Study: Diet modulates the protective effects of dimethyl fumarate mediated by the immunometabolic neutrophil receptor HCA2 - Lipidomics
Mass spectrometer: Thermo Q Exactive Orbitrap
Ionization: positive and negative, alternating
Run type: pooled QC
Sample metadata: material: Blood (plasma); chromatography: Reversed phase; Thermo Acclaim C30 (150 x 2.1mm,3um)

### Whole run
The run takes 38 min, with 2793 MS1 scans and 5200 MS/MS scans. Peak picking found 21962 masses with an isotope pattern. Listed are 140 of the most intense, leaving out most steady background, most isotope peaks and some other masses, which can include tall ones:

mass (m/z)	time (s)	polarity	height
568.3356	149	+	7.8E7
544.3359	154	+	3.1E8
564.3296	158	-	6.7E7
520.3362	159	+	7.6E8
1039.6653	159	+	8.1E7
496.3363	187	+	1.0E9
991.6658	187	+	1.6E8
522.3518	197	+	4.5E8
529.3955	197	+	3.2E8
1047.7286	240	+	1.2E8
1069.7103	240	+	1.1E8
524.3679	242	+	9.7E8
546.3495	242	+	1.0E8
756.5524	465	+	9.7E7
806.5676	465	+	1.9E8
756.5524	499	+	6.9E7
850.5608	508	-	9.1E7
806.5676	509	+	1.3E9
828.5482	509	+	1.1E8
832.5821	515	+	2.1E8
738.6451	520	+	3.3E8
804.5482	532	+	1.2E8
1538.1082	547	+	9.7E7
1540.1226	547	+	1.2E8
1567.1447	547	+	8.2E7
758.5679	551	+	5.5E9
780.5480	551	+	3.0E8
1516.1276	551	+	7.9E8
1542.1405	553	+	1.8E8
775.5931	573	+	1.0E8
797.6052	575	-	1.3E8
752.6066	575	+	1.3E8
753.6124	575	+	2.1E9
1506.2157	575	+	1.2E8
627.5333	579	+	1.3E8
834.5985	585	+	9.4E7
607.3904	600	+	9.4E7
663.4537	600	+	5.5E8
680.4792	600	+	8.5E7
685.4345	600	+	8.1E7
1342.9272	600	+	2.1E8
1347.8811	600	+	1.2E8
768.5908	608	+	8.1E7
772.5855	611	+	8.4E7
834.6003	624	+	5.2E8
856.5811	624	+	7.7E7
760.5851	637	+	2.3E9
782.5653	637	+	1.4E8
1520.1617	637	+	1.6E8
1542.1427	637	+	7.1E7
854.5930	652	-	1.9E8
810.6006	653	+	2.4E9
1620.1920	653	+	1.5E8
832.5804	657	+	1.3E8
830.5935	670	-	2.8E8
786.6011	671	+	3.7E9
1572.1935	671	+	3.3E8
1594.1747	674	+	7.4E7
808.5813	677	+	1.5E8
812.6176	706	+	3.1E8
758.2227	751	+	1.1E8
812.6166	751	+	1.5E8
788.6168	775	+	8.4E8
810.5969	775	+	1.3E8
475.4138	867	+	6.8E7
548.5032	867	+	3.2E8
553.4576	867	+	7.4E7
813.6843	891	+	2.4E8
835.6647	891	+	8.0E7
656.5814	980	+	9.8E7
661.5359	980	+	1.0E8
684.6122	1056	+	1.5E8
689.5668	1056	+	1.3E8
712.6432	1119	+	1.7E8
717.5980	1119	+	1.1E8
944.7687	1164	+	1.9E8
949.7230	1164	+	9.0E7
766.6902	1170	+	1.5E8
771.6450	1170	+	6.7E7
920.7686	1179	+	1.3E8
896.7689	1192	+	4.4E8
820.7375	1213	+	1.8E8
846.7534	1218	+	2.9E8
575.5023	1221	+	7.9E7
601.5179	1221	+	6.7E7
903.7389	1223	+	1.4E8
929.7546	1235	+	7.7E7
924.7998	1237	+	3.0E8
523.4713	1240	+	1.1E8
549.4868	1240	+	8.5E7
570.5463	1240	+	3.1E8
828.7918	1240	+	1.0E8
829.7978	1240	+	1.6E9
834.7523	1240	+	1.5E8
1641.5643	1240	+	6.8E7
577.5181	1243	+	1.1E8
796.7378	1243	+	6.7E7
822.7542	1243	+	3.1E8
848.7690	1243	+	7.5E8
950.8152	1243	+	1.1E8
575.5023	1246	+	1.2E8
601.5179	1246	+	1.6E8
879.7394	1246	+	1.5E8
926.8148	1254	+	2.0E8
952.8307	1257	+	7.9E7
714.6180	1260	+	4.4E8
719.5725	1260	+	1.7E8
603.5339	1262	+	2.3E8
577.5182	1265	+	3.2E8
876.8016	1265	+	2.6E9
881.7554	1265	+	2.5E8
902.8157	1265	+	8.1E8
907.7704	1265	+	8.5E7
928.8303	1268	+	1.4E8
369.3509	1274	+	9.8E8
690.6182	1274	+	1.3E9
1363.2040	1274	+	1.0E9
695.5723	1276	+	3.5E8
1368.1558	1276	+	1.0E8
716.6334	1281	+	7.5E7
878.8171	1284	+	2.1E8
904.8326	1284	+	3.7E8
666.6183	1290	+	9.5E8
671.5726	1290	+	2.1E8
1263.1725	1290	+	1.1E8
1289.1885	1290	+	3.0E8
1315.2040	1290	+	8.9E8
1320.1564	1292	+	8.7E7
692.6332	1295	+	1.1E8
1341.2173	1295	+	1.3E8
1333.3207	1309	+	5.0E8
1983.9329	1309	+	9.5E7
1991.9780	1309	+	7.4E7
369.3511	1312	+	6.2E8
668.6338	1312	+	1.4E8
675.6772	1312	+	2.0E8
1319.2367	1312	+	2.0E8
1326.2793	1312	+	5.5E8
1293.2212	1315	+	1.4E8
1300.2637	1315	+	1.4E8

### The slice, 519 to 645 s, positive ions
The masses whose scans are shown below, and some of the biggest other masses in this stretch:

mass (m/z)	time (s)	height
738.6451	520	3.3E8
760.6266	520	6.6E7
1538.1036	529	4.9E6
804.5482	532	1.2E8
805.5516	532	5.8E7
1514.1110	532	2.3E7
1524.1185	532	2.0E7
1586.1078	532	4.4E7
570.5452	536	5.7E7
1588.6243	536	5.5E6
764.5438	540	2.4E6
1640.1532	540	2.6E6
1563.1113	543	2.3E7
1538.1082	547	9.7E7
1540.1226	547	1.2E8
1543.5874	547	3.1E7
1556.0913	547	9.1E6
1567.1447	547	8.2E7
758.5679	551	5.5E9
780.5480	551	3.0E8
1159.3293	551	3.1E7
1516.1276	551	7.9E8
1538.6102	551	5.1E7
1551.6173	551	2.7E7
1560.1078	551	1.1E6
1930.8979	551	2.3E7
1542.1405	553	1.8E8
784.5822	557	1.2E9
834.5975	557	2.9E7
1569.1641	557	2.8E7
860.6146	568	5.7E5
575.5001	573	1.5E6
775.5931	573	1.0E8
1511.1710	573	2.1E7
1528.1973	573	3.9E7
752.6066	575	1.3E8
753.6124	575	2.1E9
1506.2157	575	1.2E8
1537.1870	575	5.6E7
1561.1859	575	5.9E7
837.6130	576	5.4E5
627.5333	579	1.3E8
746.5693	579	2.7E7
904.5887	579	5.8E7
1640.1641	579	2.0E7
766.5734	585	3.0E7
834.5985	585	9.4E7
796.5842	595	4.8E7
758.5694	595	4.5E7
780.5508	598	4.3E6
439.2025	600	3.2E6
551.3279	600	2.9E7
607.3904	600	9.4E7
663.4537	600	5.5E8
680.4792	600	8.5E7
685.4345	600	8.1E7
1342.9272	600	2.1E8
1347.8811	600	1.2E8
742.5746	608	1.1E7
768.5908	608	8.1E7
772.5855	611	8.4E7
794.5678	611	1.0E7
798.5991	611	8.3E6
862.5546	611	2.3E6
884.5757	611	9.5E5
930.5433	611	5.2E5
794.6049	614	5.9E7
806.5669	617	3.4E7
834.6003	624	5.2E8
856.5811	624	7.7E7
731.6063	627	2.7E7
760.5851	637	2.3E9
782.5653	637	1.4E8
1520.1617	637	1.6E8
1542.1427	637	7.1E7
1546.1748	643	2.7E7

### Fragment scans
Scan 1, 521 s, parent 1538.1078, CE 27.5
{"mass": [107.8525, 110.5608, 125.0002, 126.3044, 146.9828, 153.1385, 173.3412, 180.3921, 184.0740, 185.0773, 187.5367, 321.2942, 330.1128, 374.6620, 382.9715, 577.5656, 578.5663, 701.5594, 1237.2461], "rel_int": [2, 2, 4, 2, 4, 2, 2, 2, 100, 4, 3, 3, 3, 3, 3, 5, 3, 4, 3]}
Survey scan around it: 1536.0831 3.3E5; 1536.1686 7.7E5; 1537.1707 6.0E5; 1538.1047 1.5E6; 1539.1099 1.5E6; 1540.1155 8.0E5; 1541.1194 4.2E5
Probably PC 34:2, C42H80NO8P, as [2M+Na]+. Another ion of the same compound would help confirm this. (p = 0.77)

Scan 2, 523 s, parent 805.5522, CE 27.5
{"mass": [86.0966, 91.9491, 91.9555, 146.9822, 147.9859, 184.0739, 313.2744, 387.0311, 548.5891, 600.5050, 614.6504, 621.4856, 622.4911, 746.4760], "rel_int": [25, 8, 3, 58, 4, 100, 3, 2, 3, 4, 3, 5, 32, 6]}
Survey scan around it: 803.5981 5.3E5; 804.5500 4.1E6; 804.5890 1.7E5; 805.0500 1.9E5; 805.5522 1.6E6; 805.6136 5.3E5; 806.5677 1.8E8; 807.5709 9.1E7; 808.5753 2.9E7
Probably PC 38:7, C46H78NO8P, as [M+H]+. The selected precursor is its M+1 isotope peak. (p = 0.73)

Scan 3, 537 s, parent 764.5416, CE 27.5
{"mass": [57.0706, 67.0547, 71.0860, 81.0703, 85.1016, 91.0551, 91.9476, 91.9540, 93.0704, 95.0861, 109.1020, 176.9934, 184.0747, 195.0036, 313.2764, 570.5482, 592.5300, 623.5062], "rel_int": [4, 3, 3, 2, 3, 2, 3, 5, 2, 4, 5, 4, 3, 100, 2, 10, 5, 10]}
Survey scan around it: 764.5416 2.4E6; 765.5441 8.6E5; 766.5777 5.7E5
Tentative composition C40H79NO10P+. The call may need more than this one scan.

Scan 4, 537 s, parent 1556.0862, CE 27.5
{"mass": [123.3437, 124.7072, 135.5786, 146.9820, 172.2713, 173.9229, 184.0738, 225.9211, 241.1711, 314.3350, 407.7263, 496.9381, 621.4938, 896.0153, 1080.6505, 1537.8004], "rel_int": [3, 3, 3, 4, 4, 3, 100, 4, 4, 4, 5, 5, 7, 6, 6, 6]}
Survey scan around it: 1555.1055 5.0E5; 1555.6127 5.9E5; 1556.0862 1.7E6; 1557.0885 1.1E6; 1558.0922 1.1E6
Reads as multiply charged ion. Another ion of the same compound would help confirm this. (p = 0.90)

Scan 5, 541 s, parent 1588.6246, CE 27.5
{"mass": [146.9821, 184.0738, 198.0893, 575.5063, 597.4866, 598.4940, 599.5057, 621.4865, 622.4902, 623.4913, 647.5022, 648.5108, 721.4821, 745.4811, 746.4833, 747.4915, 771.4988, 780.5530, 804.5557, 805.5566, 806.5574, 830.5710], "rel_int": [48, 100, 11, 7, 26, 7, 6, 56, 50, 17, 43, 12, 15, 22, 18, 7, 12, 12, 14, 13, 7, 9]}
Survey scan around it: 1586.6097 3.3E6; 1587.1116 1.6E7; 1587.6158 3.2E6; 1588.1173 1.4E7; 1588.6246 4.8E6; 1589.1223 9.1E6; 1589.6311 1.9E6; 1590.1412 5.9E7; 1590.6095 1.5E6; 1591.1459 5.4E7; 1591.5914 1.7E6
Reads as multiply charged ion. Another ion of the same compound would help confirm this. (p = 0.90) The spectrum may be mixed.

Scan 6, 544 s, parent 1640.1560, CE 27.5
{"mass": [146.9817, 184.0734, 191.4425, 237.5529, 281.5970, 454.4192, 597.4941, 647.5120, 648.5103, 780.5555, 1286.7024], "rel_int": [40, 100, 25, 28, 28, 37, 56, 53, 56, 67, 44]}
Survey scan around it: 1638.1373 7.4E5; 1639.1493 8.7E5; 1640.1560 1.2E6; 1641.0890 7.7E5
Tentative composition C94H165N2O16P2+. Another ion of the same compound would help confirm this. Much of the strong signal is not assigned to this ion.

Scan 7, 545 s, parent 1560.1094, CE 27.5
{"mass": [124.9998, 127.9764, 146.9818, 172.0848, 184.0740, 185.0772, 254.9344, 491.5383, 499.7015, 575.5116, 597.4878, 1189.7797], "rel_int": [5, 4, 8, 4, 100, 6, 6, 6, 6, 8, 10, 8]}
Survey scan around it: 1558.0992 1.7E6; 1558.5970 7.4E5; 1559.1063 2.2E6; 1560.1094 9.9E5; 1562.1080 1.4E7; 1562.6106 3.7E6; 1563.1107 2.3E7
A weak lead: PC 36:5, C44H78NO8P, [2M+H]+. Another ion of the same compound would help confirm this. (p = 0.68)

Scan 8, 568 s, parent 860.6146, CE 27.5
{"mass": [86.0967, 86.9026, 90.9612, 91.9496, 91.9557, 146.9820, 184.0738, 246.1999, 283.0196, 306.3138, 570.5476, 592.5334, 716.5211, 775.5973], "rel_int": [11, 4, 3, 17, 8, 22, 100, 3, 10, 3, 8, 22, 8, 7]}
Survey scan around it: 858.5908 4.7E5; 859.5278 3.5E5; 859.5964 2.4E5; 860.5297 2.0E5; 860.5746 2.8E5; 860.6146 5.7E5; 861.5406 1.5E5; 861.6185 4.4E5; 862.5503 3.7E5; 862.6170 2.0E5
Tentative composition C50H87NO8P+. (p = 0.84)

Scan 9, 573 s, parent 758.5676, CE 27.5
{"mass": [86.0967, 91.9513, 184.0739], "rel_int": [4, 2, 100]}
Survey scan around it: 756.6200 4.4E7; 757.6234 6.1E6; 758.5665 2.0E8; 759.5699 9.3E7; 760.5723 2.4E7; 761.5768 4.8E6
[M+H]+ of PC 34:2, C42H80NO8P. (p = 0.99)

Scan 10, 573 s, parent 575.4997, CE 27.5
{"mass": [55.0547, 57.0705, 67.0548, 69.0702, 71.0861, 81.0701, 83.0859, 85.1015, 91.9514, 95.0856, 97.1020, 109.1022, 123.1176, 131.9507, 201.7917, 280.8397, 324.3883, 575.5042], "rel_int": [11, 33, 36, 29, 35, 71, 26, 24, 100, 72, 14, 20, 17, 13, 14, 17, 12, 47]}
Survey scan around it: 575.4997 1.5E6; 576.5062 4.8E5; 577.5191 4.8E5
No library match. Formula: undetermined.

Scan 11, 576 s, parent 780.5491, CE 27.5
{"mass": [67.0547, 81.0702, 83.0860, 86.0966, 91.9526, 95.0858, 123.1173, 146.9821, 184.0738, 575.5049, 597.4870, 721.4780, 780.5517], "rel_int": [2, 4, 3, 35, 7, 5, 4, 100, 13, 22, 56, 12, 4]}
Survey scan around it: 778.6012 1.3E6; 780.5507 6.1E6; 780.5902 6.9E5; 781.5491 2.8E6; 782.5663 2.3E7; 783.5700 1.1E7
Comes out with scan 9, and the two masses fit one molecule, C42H80NO8P, as [M+H]+ there and [M+Na]+ here. The ion is then C42H80NNaO8P+.

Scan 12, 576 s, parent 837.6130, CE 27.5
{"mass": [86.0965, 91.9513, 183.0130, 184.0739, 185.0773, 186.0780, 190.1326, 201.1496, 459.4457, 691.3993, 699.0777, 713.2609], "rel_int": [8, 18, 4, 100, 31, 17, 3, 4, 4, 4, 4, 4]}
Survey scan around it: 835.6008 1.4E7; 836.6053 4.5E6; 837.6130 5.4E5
Tentative composition C47H86N2O8P+.

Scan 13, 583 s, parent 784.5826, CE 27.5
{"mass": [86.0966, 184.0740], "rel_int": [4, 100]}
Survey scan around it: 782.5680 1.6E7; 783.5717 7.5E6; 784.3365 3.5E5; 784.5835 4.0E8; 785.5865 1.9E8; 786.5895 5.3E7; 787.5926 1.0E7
Ion C44H83NO8P+, likely [M+H]+ of C44H82NO8P; structure open. (p = 1.00)

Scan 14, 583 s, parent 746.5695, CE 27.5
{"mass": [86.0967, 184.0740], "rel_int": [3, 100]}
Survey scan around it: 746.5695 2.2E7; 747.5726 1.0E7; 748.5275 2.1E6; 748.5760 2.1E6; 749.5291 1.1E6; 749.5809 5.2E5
Ion C41H81NO8P+, likely [M+H]+ of C41H80NO8P; structure open. (p = 0.92) Class: Glycerophospholipids.

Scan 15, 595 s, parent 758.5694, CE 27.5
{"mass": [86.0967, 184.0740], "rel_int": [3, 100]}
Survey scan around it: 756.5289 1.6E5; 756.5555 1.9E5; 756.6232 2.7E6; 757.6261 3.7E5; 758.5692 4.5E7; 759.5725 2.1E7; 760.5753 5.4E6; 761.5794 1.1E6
[M+H]+ of PC 34:2, C42H80NO8P. (p = 0.99)

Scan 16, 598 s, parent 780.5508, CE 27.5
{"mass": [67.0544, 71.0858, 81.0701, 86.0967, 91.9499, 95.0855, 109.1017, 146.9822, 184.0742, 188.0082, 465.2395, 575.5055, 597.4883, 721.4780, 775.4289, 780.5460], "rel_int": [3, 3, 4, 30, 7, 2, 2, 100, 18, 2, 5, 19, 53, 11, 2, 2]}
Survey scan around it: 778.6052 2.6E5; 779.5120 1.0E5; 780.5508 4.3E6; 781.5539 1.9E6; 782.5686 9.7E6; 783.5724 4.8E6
Ion C42H80NNaO8P+, likely [M+Na]+ of C42H80NO8P; structure open. (p = 0.98) Class: Glycerophospholipids.

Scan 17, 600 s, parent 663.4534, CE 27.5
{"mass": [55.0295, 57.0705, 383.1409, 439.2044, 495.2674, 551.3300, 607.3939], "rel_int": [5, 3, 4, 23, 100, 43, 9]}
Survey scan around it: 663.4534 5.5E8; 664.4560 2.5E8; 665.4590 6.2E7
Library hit: Tris(2,4-di-tert-butylphenyl)phosphate; C42H63O4P; [M+H]+; CC(C)(C)c1ccc(OP(=O)(Oc2ccc(C(C)(C)C)cc2C(C)(C)C)Oc2ccc(C(C)(C)C)cc2C(C)(C)C)c(C(C)(C)C)c1. Belongs to Organic acids and derivatives / Organic phosphoric acids and derivatives.

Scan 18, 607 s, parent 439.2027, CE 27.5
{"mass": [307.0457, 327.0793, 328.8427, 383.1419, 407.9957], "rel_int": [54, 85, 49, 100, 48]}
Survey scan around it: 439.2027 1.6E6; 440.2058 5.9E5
Ion formula C26H32O4P+; adduct and structure open. (p = 0.93).
Candidates for C26H31O4P [M+H]+, with the chance of each: 37% bis(2-tert-butylphenyl) phenyl phosphate, CC(C)(C)c1ccccc1OP(=O)(Oc1ccccc1)Oc1ccccc1C(C)(C)C | 36% bis(4-tert-butylphenyl) phenyl phosphate, CC(C)(C)c1ccc(OP(=O)(Oc2ccccc2)Oc2ccc(C(C)(C)C)cc2)cc1 | 3% (2,3-ditert-butylphenyl) diphenyl phosphate, CC(C)(C)c1cccc(OP(=O)(Oc2ccccc2)Oc2ccccc2)c1C(C)(C)C | 24% something else

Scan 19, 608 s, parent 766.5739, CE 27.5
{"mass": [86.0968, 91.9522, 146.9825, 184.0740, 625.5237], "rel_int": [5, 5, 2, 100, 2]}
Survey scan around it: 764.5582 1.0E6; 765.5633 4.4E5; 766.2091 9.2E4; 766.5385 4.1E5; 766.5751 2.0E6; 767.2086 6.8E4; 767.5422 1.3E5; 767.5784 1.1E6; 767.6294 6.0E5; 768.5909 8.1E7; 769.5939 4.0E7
Ion formula C44H81NO7P+; adduct and structure open. (p = 1.00)

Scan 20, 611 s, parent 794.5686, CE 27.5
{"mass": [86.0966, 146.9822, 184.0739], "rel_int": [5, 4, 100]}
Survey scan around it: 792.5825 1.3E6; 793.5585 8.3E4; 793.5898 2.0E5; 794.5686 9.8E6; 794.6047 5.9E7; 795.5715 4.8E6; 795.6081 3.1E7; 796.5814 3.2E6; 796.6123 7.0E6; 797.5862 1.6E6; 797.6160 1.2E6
Ion formula C43H82NNaO8P+; adduct and structure open. (p = 0.98) Class: Glycerophospholipids. Another ion of the same compound would help confirm this.

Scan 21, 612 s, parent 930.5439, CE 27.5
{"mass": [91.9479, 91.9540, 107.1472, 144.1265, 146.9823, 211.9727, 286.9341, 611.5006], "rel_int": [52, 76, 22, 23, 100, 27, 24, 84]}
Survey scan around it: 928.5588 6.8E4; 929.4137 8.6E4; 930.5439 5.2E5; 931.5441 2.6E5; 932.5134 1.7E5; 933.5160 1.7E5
Tentative composition C49H82NNaO12P+. Another ion of the same compound would help confirm this. (p = 0.52)

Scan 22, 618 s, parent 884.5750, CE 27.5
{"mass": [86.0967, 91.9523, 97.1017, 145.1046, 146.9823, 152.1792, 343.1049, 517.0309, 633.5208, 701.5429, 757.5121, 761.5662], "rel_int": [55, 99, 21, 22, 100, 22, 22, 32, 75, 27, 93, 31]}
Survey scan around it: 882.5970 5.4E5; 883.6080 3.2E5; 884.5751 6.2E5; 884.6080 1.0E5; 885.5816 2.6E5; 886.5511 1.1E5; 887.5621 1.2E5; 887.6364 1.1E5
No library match. Formula: undetermined.

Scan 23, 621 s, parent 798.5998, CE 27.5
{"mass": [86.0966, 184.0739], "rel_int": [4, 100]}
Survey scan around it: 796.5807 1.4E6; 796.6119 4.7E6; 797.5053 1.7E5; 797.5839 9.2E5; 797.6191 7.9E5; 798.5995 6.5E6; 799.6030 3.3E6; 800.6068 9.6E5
Tentative composition C45H85NO8P+. (p = 0.89)

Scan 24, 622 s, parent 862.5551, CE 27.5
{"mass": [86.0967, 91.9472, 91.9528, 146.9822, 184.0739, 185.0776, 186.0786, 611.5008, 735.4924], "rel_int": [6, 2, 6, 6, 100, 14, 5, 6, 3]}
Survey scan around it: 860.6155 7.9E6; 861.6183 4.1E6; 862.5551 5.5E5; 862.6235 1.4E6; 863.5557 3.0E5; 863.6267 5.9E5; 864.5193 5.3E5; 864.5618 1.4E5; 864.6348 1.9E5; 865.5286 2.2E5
Tentative composition C48H81NO10P+. (p = 0.82) The spectrum may be mixed.
Candidates for C48H80NO10P [M+H]+, with the chance of each: 4% CCCCCC=CCC=CCC=CC=CC(=O)CCCC(=O)OC(COC(=O)CCCCCCCCc1oc(CCCCC)c(C)c1C)COP(=O)([O-])OCC[N+](C)(C)C | 4% CCCCCC=CCC=CCC=CC=CC(=O)CCCC(=O)OC(COC(=O)CCCCCCCCCCc1oc(CCC)c(C)c1C)COP(=O)([O-])OCC[N+](C)(C)C | 3% CCC=CC(O)CC=CC=CCC=CCC=CCCCC(=O)OC(COC(=O)CCCCCCCCc1oc(CCCCC)c(C)c1C)COP(=O)([O-])OCC[N+](C)(C)C | 3% CCCCCC=CCC=CCC=CC=CC(=O)CCCC(=O)OCC(COP(=O)([O-])OCC[N+](C)(C)C)OC(=O)CCCCCCCCc1oc(CCCCC)c(C)c1C | 86% something else

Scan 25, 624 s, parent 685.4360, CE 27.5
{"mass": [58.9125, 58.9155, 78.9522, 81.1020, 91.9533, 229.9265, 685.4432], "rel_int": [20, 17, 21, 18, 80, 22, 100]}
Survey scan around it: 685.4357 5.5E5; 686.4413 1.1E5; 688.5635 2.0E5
This mass peaks at the same time as that of scan 17, and the two masses fit one molecule, C42H63O4P, as [M+H]+ there and [M+Na]+ here. That would make the ion C42H63NaO4P+.

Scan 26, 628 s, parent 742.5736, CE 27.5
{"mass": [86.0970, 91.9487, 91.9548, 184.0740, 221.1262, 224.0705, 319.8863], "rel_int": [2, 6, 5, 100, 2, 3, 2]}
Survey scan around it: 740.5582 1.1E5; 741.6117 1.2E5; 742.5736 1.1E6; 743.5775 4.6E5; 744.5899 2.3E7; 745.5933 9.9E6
[M+H]+ of PC O-34:3, C42H80NO7P (rule-based lipid annotation).

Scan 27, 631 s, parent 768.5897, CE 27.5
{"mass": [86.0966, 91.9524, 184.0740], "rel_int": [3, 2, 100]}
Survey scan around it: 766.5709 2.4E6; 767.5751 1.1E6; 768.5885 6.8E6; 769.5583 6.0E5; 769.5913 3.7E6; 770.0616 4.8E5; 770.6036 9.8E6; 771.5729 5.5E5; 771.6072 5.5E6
Lipid: PC O-36:4 (C44H82NO7P, [M+H]+).

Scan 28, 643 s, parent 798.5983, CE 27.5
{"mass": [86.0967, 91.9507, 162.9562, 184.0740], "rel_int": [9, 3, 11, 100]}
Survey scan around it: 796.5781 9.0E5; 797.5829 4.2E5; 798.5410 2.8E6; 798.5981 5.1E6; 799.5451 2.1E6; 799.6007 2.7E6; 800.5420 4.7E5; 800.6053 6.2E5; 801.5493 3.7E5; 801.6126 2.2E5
Ion formula C45H85NO8P+; adduct and structure open. (p = 1.00)

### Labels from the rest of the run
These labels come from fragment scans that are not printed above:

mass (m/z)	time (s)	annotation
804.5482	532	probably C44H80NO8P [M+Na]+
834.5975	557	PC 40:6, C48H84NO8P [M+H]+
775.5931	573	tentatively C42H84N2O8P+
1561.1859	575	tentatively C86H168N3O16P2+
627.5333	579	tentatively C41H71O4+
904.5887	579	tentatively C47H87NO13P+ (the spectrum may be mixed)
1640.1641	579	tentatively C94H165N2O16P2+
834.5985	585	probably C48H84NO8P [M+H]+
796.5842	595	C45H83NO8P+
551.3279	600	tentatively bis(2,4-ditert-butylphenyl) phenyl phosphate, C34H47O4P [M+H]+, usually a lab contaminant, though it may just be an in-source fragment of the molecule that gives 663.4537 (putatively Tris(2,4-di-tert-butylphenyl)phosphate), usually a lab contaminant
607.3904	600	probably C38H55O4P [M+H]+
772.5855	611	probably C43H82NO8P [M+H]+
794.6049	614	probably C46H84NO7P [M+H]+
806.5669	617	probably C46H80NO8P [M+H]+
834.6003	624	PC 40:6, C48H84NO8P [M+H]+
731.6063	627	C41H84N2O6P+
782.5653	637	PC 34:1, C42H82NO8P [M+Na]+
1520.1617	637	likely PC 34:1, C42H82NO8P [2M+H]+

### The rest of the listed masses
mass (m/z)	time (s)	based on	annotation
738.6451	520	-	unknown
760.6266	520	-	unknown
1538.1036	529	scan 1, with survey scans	probably an isotope peak of 1536.0933, and not the ion that its scan alone suggests
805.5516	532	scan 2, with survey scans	probably an isotope peak of 804.5482
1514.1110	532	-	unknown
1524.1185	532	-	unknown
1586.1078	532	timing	probably [2M+Na]+ of the molecule that gives 804.5482 (C44H80NO8P)
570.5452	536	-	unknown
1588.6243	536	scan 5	probably a multiply charged ion
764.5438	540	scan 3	tentatively C40H79NO10P+
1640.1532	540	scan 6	tentatively C94H165N2O16P2+ (the spectrum may be mixed)
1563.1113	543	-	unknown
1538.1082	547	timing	probably [2M+Na]+ of the molecule that gives 758.5679 (PC 34:2)
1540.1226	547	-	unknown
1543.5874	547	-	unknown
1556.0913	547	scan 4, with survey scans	probably an isotope peak of 1555.0859
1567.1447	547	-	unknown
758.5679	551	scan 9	PC 34:2, C42H80NO8P [M+H]+
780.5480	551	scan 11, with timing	probably [M+Na]+ of the molecule that gives 758.5679 (PC 34:2)
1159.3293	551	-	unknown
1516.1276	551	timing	probably [2M+H]+ of the molecule that gives 758.5679 (PC 34:2)
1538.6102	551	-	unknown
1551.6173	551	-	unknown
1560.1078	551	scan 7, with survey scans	probably an isotope peak of 1558.0973, and not the ion that its scan alone suggests
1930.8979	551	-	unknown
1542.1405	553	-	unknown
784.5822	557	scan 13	probably C44H82NO8P [M+H]+
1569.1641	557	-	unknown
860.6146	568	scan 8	tentatively C50H87NO8P+
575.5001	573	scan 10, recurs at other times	unknown (perhaps background, or a peak's tail)
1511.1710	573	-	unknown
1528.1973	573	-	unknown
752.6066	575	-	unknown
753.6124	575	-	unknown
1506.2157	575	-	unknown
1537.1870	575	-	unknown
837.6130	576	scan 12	tentatively C47H86N2O8P+
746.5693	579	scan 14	probably C41H80NO8P [M+H]+
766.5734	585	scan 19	C44H81NO7P+
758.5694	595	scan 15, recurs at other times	PC 34:2, C42H80NO8P [M+H]+ (perhaps background, or a peak's tail)
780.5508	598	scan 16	probably C42H80NO8P [M+Na]+
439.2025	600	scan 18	C26H32O4P+
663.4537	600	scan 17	putatively Tris(2,4-di-tert-butylphenyl)phosphate, C42H63O4P [M+H]+, usually a lab contaminant
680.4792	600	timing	probably [M+NH4]+ of the molecule that gives 663.4537 (putatively Tris(2,4-di-tert-butylphenyl)phosphate), usually a lab contaminant
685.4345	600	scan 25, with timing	probably [M+Na]+ of the molecule that gives 663.4537 (putatively Tris(2,4-di-tert-butylphenyl)phosphate), usually a lab contaminant
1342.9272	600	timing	probably [2M+NH4]+ of the molecule that gives 663.4537 (putatively Tris(2,4-di-tert-butylphenyl)phosphate), usually a lab contaminant
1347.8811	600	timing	probably [2M+Na]+ of the molecule that gives 663.4537 (putatively Tris(2,4-di-tert-butylphenyl)phosphate), usually a lab contaminant
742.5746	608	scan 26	PC O-34:3, C42H80NO7P [M+H]+
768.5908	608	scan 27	PC O-36:4, C44H82NO7P [M+H]+
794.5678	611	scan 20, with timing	probably [M+Na]+ of the molecule that gives 772.5855 (C43H82NO8P)
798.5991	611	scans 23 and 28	tentatively C45H85NO8P+
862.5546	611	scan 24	tentatively C48H81NO10P+ (the spectrum may be mixed)
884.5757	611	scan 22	unknown
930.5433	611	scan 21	tentatively C49H82NNaO12P+
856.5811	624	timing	probably [M+Na]+ of the molecule that gives 834.6003 (PC 40:6)
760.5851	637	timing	probably [M+H]+ of the molecule that gives 782.5653 (PC 34:1)
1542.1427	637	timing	probably [2M+Na]+ of the molecule that gives 782.5653 (PC 34:1)
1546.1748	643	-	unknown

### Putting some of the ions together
- At 532 s, 2 masses probably come from one molecule, C44H80NO8P: 804.5482 [M+Na]+ and 1586.1078 [2M+Na]+.
- At 551 s, 4 masses probably come from one molecule, PC 34:2 (C42H80NO8P): 758.5679 [M+H]+, 780.5480 [M+Na]+, 1516.1276 [2M+H]+ and 1538.1082 [2M+Na]+.
- At 600 s, 5 masses probably come from one molecule, putatively Tris(2,4-di-tert-butylphenyl)phosphate (C42H63O4P), usually a lab contaminant: 663.4537 [M+H]+, 685.4345 [M+Na]+, 680.4792 [M+NH4]+, 1347.8811 [2M+Na]+ and 1342.9272 [2M+NH4]+.
- At 611 s, 2 masses probably come from one molecule, C43H82NO8P: 772.5855 [M+H]+ and 794.5678 [M+Na]+.
- At 624 s, 2 masses probably come from one molecule, PC 40:6 (C48H84NO8P): 834.6003 [M+H]+ and 856.5811 [M+Na]+.
- At 637 s, 3 masses probably come from one molecule, PC 34:1 (C42H82NO8P): 782.5653 [M+Na]+, 760.5851 [M+H]+ and 1542.1427 [2M+Na]+.